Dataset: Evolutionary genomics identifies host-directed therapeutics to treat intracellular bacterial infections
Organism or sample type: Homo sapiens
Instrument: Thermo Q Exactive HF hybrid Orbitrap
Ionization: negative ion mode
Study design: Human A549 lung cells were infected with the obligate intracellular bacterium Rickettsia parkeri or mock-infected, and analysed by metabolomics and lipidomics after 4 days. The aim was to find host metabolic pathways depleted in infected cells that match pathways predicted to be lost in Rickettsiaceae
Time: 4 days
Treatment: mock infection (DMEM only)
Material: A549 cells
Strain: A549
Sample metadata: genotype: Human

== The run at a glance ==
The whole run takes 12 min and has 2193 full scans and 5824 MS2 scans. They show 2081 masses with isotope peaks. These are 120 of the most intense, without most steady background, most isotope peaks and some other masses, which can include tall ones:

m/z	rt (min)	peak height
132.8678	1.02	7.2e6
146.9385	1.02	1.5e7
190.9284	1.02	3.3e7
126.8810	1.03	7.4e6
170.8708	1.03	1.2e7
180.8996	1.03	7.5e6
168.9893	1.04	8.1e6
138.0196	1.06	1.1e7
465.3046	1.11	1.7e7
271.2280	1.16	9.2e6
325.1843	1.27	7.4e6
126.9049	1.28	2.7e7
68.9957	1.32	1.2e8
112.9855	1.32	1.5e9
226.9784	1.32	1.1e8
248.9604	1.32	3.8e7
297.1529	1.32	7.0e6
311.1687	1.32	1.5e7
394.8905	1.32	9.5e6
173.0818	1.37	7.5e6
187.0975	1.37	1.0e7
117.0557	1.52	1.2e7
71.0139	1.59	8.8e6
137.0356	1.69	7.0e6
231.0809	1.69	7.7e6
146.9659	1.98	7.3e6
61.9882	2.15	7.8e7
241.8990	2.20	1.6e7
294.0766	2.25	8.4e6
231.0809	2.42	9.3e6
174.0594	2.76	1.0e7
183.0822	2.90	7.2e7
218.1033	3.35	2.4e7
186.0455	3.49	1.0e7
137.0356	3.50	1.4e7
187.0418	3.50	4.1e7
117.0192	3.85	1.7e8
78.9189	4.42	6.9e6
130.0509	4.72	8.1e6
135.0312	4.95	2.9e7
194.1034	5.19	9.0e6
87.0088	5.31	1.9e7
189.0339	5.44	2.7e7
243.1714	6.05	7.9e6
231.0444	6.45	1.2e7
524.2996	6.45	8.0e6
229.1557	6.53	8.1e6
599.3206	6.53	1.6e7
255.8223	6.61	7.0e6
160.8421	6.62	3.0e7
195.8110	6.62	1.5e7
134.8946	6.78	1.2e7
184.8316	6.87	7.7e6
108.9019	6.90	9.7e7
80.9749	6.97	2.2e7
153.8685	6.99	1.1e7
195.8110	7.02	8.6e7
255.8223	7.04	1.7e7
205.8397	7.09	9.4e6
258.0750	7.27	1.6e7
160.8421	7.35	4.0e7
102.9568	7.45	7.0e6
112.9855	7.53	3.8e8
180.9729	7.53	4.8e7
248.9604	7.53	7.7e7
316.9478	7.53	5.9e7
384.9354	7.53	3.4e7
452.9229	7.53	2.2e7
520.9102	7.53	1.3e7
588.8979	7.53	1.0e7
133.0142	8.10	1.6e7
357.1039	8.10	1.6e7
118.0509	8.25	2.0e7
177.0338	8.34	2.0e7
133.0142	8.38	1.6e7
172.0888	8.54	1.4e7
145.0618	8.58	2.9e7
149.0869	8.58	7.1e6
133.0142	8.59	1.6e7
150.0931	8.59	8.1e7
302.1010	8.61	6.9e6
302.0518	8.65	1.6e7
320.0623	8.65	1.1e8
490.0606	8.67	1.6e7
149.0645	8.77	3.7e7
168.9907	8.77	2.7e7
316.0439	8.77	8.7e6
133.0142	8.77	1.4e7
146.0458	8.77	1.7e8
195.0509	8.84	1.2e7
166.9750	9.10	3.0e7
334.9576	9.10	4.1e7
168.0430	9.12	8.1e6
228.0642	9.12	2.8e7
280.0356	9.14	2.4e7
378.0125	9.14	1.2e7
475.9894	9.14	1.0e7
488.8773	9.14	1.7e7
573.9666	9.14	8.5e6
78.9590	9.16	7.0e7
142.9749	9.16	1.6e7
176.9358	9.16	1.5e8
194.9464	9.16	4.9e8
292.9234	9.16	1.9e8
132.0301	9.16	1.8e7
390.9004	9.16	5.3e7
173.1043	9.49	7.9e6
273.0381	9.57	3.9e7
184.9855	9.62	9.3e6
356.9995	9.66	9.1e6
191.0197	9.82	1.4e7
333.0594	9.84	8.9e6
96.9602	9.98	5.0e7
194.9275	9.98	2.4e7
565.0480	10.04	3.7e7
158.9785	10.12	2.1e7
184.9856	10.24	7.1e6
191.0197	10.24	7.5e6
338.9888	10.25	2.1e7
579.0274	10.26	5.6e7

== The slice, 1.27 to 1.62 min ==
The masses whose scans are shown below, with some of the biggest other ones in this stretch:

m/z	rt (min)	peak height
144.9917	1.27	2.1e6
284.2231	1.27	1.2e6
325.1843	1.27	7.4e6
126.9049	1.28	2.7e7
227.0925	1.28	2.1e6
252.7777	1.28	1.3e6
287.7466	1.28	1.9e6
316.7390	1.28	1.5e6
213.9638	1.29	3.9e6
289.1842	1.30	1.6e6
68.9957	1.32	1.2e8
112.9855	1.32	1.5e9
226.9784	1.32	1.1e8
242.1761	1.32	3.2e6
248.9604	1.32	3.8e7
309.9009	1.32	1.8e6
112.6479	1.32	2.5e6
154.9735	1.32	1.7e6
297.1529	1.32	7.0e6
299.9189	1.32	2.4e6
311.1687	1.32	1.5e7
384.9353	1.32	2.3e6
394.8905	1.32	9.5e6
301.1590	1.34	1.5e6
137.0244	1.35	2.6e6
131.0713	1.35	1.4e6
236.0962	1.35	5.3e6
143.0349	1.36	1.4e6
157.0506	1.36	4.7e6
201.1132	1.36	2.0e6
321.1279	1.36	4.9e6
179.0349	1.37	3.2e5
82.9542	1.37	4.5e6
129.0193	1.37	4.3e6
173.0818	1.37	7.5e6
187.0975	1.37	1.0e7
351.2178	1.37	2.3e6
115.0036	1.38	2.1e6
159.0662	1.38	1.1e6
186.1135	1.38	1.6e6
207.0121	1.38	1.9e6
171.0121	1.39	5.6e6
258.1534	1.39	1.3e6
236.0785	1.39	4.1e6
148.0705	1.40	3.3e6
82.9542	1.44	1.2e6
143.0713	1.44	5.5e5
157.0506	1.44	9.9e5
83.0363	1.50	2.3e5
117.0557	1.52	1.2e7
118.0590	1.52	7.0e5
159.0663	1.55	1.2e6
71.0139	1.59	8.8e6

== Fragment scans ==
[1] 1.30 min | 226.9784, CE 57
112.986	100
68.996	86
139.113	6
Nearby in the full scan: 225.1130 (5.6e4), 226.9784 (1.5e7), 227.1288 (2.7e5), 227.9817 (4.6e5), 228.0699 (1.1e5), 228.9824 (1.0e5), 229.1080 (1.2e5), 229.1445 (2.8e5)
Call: Ion formula C4HF6O4-; adduct and structure open. Confidence 0.96.
Peak assignments:
68.996 CF3-
112.986 C2F3O2-

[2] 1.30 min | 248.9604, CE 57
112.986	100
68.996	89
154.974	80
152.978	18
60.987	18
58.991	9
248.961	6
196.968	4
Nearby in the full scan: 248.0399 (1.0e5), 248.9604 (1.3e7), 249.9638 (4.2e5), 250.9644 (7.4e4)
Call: Ion formula C4F6NaO4-; adduct and structure open. This ion alone may not settle the call. Confidence 0.94.
Peak assignments:
68.996 CF3-
112.986 C2F3O2-
154.974 C2F4NaO2- loss of C2F2O2
248.961 C4F6NaO4- (precursor)

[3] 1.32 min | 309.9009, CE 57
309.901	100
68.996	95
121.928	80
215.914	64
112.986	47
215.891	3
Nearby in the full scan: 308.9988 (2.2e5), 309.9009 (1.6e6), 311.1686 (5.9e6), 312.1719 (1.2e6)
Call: Reads as inorganic or metal-containing ion. Confidence 0.80.

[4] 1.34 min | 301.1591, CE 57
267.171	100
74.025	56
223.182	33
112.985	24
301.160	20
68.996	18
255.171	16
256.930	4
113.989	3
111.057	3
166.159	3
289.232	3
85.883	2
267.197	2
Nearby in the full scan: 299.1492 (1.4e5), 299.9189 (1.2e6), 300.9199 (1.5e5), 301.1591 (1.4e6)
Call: Ranked ion formulas (unconfirmed): C14H25N2O3S- 0.81. Top candidate: [M-H]- of C14H26N2O3S. Under C14H25N2O3S-: assigned ions: 267.171 C14H23N2O3-, 255.171 C13H23N2O3-, 223.182 C13H23N2O-, 74.025 C2H4NO2-. Neutral losses: H2S to 267.171.

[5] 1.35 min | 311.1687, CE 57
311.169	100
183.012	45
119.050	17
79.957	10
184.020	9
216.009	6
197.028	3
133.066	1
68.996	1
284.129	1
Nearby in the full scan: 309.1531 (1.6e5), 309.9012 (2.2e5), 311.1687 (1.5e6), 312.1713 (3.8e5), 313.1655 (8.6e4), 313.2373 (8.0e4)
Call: Ion formula C17H27O3S-; adduct and structure open. Confidence 1.00. Likely class: Benzene and substituted derivatives.
Peak assignments:
119.050 C8H7O-
183.012 C8H7O3S-
184.020 C8H8O3S-•
197.028 C9H9O3S-
311.169 C17H27O3S- (precursor)

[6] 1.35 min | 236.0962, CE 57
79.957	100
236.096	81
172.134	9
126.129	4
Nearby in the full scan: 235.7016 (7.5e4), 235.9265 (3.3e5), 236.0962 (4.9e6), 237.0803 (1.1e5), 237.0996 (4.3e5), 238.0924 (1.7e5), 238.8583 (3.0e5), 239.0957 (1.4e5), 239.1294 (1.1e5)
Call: C9H18NO4S-; most likely C9H19NO4S as [M-H]-. No structure assigned. Confidence 0.99.
Peak assignments:
126.129 C8H16N-
172.134 C9H18NO2- loss of O2S
236.096 C9H18NO4S- (precursor)
Possible structures for C9H19NO4S [M-H]- (probability):
(dibutylamino)-oxomethanesulfonic acid, CCCCN(CCCC)C(=O)S(=O)(=O)O (0.11)
not listed (0.89)

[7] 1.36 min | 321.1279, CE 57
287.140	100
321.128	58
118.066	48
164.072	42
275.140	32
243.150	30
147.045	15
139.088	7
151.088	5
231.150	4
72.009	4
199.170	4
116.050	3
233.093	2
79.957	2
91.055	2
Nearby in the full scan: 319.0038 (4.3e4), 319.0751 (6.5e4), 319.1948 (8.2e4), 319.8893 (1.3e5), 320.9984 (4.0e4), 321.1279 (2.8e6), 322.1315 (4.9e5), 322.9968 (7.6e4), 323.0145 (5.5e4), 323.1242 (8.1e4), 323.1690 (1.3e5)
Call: C16H21N2O3S-; most likely C16H22N2O3S as [M-H]-. No structure assigned. Confidence 0.96. Likely class: Carboxylic acids and derivatives.
Peak assignments:
118.066 C8H8N-
139.088 C7H11N2O-
147.045 C9H7O2-
151.088 C8H11N2O-
164.072 C9H10NO2-
231.150 C14H19N2O- loss of C2H2O2S
243.150 C15H19N2O- loss of CH2O2S
275.140 C15H19N2O3- loss of CH2S
287.140 C16H19N2O3- loss of H2S
321.128 C16H21N2O3S- (precursor)
Possible structures for C16H22N2O3S [M-H]- (probability):
CC(C)C1NC(C(=O)NC(Cc2ccccc2)C(=O)O)CS1 (in silico) (0.14)
CCCC1NC(C(=O)NC(Cc2ccccc2)C(=O)O)CS1 (in silico) (0.03)
not listed (0.83)

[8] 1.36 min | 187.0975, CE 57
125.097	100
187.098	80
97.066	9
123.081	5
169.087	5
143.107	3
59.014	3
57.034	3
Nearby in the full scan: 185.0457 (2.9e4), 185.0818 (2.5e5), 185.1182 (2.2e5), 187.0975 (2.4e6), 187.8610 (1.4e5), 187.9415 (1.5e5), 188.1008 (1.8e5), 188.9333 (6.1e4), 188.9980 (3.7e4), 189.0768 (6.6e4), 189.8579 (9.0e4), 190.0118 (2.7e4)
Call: [M-H]- of Azelaic acid (C9H16O4); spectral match. O=C(O)CCCCCCCC(=O)O. Compound class: Lipids and lipid-like molecules > Fatty Acyls.
Peak assignments:
57.034 C3H5O-
97.066 C6H9O- loss of C3H6O3
123.081 C8H11O- loss of CH2O2 + H2O
125.097 C8H13O- loss of CH2O3
143.107 C8H15O2- loss of CO2
169.087 C9H13O3- loss of H2O
187.098 C9H15O4- (precursor)

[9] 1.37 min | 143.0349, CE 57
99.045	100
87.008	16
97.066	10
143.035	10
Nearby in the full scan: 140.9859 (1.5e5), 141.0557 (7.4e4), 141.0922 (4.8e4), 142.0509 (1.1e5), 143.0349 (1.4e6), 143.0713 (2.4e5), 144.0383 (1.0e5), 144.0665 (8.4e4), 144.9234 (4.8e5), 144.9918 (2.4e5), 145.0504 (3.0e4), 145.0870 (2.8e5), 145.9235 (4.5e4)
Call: C6H7O4-; most likely C6H8O4 as [M-H]-. No structure assigned. Confidence 0.98.
Peak assignments:
87.008 C3H3O3- loss of C3H4O
99.045 C5H7O2- loss of CO2
143.035 C6H7O4- (precursor)

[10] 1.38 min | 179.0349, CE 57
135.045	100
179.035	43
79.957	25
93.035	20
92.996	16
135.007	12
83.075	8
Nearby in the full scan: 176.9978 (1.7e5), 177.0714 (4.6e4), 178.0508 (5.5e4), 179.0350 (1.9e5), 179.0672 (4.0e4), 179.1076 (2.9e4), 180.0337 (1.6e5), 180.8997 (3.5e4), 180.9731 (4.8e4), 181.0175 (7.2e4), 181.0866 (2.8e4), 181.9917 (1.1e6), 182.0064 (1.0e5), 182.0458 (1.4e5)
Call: C9H7O4-; most likely C9H8O4 as [M-H]-. No structure assigned. Confidence 0.95.
Peak assignments:
93.035 C6H5O- loss of C3H2O3
135.045 C8H7O2- loss of CO2
179.035 C9H7O4- (precursor)

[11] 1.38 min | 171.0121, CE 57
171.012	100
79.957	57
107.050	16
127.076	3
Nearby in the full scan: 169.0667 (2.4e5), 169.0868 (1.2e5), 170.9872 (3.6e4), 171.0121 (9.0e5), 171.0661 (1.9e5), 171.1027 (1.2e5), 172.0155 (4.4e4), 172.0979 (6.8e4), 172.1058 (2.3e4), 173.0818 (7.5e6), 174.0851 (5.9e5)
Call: Neutral formula C7H8O3S ([M-H]-); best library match p-Toluenesulfonic acid, SMILES Cc1ccc(S(=O)(=O)O)cc1. Compound class: Benzenoids > Benzene and substituted derivatives.
Peak assignments:
107.050 C7H7O- loss of O2S
171.012 C7H7O3S- (precursor)

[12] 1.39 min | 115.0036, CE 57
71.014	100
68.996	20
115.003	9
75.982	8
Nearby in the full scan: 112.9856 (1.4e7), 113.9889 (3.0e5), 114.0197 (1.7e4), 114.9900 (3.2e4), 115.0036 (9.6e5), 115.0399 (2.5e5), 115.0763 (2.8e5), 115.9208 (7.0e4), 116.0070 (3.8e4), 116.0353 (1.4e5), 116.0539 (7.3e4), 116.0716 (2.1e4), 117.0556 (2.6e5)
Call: Ion formula C4H3O4-; adduct and structure open. Confidence 1.00.
Peak assignments:
71.014 C3H3O2- loss of CO2
115.003 C4H3O4- (precursor)

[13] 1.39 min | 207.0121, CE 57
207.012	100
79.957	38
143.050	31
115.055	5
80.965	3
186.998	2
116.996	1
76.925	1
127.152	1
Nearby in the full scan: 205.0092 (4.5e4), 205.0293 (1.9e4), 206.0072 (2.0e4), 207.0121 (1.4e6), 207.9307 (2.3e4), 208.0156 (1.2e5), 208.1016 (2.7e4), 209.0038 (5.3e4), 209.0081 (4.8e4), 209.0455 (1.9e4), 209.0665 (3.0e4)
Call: C10H7O3S-; most likely C10H8O3S as [M-H]-. No structure assigned. Confidence 1.00.
Peak assignments:
80.965 HO3S-
115.055 C9H7- loss of CO3S
143.050 C10H7O- loss of O2S
207.012 C10H7O3S- (precursor)

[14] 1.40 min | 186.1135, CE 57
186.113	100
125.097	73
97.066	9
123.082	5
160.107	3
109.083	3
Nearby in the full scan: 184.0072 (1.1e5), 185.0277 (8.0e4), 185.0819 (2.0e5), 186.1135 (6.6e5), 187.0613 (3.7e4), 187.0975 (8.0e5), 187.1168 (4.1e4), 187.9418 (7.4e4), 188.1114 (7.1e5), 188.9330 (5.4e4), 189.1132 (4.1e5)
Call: C9H16NO3-; most likely C9H17NO3 as [M-H]-. No structure assigned. Confidence 0.91.
Peak assignments:
97.066 C6H9O- loss of C3H7NO2
123.082 C8H11O- loss of CH5NO2
125.097 C8H13O- loss of CH3NO2
186.113 C9H16NO3- (precursor)

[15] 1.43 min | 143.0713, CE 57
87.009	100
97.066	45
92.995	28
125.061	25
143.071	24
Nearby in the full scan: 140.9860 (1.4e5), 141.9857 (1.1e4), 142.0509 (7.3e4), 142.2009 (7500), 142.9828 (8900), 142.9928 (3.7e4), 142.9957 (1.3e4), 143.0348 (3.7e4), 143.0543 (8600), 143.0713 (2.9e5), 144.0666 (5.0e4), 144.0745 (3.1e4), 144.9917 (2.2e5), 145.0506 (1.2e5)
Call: Ion formula C7H11O3-; adduct and structure open. Confidence 1.00.
Peak assignments:
87.009 C3H3O3- loss of C4H8
97.066 C6H9O- loss of CH2O2
125.061 C7H9O2- loss of H2O
143.071 C7H11O3- (precursor)

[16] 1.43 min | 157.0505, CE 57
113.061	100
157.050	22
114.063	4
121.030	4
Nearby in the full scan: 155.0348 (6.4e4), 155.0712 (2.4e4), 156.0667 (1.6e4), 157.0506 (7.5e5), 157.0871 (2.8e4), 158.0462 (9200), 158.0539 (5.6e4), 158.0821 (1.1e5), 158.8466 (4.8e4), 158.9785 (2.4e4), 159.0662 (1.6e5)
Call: C7H9O4-; most likely C7H10O4 as [M-H]-. No structure assigned. Confidence 0.90.
Peak assignments:
113.061 C6H9O2- loss of CO2
157.050 C7H9O4- (precursor)
Possible structures for C7H10O4 [M-H]- (probability):
1,3-dimethylcyclopropane-1,2-dicarboxylic acid, CC1C(C(=O)O)C1(C)C(=O)O (0.23)
4-oxo-3-propan-2-yloxetane-2-carboxylic acid, CC(C)C1C(=O)OC1C(=O)O (0.06)
not listed (0.71)

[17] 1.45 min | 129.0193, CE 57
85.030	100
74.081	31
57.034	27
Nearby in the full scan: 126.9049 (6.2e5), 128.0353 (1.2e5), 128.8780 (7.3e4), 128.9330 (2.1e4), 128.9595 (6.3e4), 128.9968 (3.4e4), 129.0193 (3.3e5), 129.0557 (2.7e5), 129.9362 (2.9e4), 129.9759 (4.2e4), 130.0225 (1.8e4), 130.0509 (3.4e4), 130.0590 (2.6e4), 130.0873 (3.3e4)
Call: C5H5O4-; most likely C5H6O4 as [M-H]-. No structure assigned. Confidence 0.94.
Peak assignments:
57.034 C3H5O- loss of C2O3
85.030 C4H5O2- loss of CO2
Possible structures for C5H6O4 [M-H]- (probability):
Acetylpyruvic acid, CC(=O)CC(=O)C(=O)O (0.31)
not listed (0.69)

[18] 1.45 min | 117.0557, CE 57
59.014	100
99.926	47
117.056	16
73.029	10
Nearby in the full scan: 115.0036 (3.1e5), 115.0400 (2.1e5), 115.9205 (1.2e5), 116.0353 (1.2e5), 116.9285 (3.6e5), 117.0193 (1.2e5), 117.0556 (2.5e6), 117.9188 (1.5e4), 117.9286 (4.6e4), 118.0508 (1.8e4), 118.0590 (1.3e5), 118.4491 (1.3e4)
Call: Ion formula C5H9O3-; adduct and structure open. Confidence 1.00.
Peak assignments:
59.014 C2H3O2- loss of C3H6O
73.029 C3H5O2- loss of C2H4O
117.056 C5H9O3- (precursor)

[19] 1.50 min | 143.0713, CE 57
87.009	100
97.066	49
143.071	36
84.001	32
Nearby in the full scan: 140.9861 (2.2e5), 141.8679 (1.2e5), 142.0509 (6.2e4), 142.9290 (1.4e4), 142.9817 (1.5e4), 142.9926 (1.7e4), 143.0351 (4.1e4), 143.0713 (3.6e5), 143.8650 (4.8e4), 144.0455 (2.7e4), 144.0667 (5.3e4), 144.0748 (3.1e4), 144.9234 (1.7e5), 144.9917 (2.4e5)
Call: Ion formula C7H11O3-; adduct and structure open. Confidence 0.99.
Peak assignments:
87.009 C3H3O3- loss of C4H8
97.066 C6H9O- loss of CH2O2
143.071 C7H11O3- (precursor)

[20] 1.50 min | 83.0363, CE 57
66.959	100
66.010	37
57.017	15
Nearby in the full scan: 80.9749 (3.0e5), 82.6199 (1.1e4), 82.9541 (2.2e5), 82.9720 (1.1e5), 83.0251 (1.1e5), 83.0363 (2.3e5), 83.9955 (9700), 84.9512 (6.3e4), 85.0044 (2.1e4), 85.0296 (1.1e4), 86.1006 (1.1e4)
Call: C2H3N4-; most likely C2H4N4 as [M-H]-. No structure assigned. The spectrum may be mixed.

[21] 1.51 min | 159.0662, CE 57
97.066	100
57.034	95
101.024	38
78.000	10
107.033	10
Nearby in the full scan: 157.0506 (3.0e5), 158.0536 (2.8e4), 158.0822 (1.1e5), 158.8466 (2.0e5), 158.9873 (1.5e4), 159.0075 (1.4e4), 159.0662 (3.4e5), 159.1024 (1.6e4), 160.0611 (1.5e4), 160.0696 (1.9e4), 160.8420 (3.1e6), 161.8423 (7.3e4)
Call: Ion formula C7H11O4-; adduct and structure open. Confidence 1.00.
Peak assignments:
57.034 C3H5O-
97.066 C6H9O- loss of CH2O3
101.024 C4H5O3- loss of C3H6O

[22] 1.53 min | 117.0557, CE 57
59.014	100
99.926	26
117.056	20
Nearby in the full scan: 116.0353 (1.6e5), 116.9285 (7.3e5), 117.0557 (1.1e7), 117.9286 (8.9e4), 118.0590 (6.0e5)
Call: Ion formula C5H9O3-; adduct and structure open. Confidence 1.00.
Peak assignments:
59.014 C2H3O2- loss of C3H6O
117.056 C5H9O3- (precursor)

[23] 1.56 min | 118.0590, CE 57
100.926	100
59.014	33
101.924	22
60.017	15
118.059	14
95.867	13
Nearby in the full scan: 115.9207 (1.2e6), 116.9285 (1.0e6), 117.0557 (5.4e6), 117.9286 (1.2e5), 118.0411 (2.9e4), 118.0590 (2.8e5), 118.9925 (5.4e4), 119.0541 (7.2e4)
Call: Ion formula probably C5H9O3-. What was isolated is the M+1 isotope of that ion.

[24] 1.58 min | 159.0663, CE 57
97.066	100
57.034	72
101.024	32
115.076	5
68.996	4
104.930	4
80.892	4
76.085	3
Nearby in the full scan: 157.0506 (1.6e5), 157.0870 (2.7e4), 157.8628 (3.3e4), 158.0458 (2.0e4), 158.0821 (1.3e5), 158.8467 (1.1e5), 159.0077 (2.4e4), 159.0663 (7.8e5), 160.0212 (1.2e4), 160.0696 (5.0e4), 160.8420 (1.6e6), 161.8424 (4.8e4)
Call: Ion formula C7H11O4-; adduct and structure open. Confidence 1.00.
Peak assignments:
57.034 C3H5O-
97.066 C6H9O- loss of CH2O3
101.024 C4H5O3- loss of C3H6O
115.076 C6H11O2- loss of CO2

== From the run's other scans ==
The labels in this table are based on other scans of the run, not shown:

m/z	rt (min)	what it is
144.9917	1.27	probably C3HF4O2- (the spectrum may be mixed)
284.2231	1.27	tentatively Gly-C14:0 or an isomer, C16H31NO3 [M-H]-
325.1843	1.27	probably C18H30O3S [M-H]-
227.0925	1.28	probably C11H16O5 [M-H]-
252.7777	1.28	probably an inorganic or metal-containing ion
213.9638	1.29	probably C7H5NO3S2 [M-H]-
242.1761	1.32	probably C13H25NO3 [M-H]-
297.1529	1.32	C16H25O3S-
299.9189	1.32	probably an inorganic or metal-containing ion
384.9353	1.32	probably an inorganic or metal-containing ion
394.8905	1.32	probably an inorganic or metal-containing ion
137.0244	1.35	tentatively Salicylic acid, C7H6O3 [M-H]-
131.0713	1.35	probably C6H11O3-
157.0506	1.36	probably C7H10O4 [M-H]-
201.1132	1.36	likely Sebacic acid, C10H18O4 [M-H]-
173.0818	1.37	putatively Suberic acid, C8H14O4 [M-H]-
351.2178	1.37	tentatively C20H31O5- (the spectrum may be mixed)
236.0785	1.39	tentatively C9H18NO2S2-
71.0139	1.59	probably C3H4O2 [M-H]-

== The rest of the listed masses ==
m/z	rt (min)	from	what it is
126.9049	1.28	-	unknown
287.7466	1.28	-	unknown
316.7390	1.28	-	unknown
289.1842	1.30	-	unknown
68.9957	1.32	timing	probably an in-source fragment of the molecule that gives 226.9784 (C4HF6O4-)
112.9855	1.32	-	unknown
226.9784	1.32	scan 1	C4HF6O4-
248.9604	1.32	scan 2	probably C4F6NaO4-
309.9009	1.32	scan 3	probably an inorganic or metal-containing ion
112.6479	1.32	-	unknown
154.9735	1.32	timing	probably an in-source fragment of the molecule that gives 248.9604 (C4F6NaO4-)
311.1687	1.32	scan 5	C17H27O3S-
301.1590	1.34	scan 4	unknown
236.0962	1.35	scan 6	probably C9H19NO4S [M-H]-
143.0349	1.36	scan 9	probably C6H8O4 [M-H]-
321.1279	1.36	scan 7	probably C16H22N2O3S [M-H]-
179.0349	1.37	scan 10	probably C9H8O4 [M-H]-
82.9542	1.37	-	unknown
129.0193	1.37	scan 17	probably C5H6O4 [M-H]-
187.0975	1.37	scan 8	putatively Azelaic acid, C9H16O4 [M-H]-
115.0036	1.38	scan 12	C4H3O4-
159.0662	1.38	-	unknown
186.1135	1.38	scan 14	probably C9H17NO3 [M-H]-
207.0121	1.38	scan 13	probably C10H8O3S [M-H]-
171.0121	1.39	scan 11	putatively p-Toluenesulfonic acid, C7H8O3S [M-H]-, usually a lab contaminant
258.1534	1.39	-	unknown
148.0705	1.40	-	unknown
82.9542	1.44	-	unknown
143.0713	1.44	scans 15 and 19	C7H11O3-
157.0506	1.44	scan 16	probably C7H10O4 [M-H]-
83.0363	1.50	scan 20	probably C2H4N4 [M-H]- (the spectrum may be mixed)
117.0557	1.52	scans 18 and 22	C5H9O3-
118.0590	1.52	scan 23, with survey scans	probably an isotope peak of 117.0557
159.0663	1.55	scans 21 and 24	C7H11O4-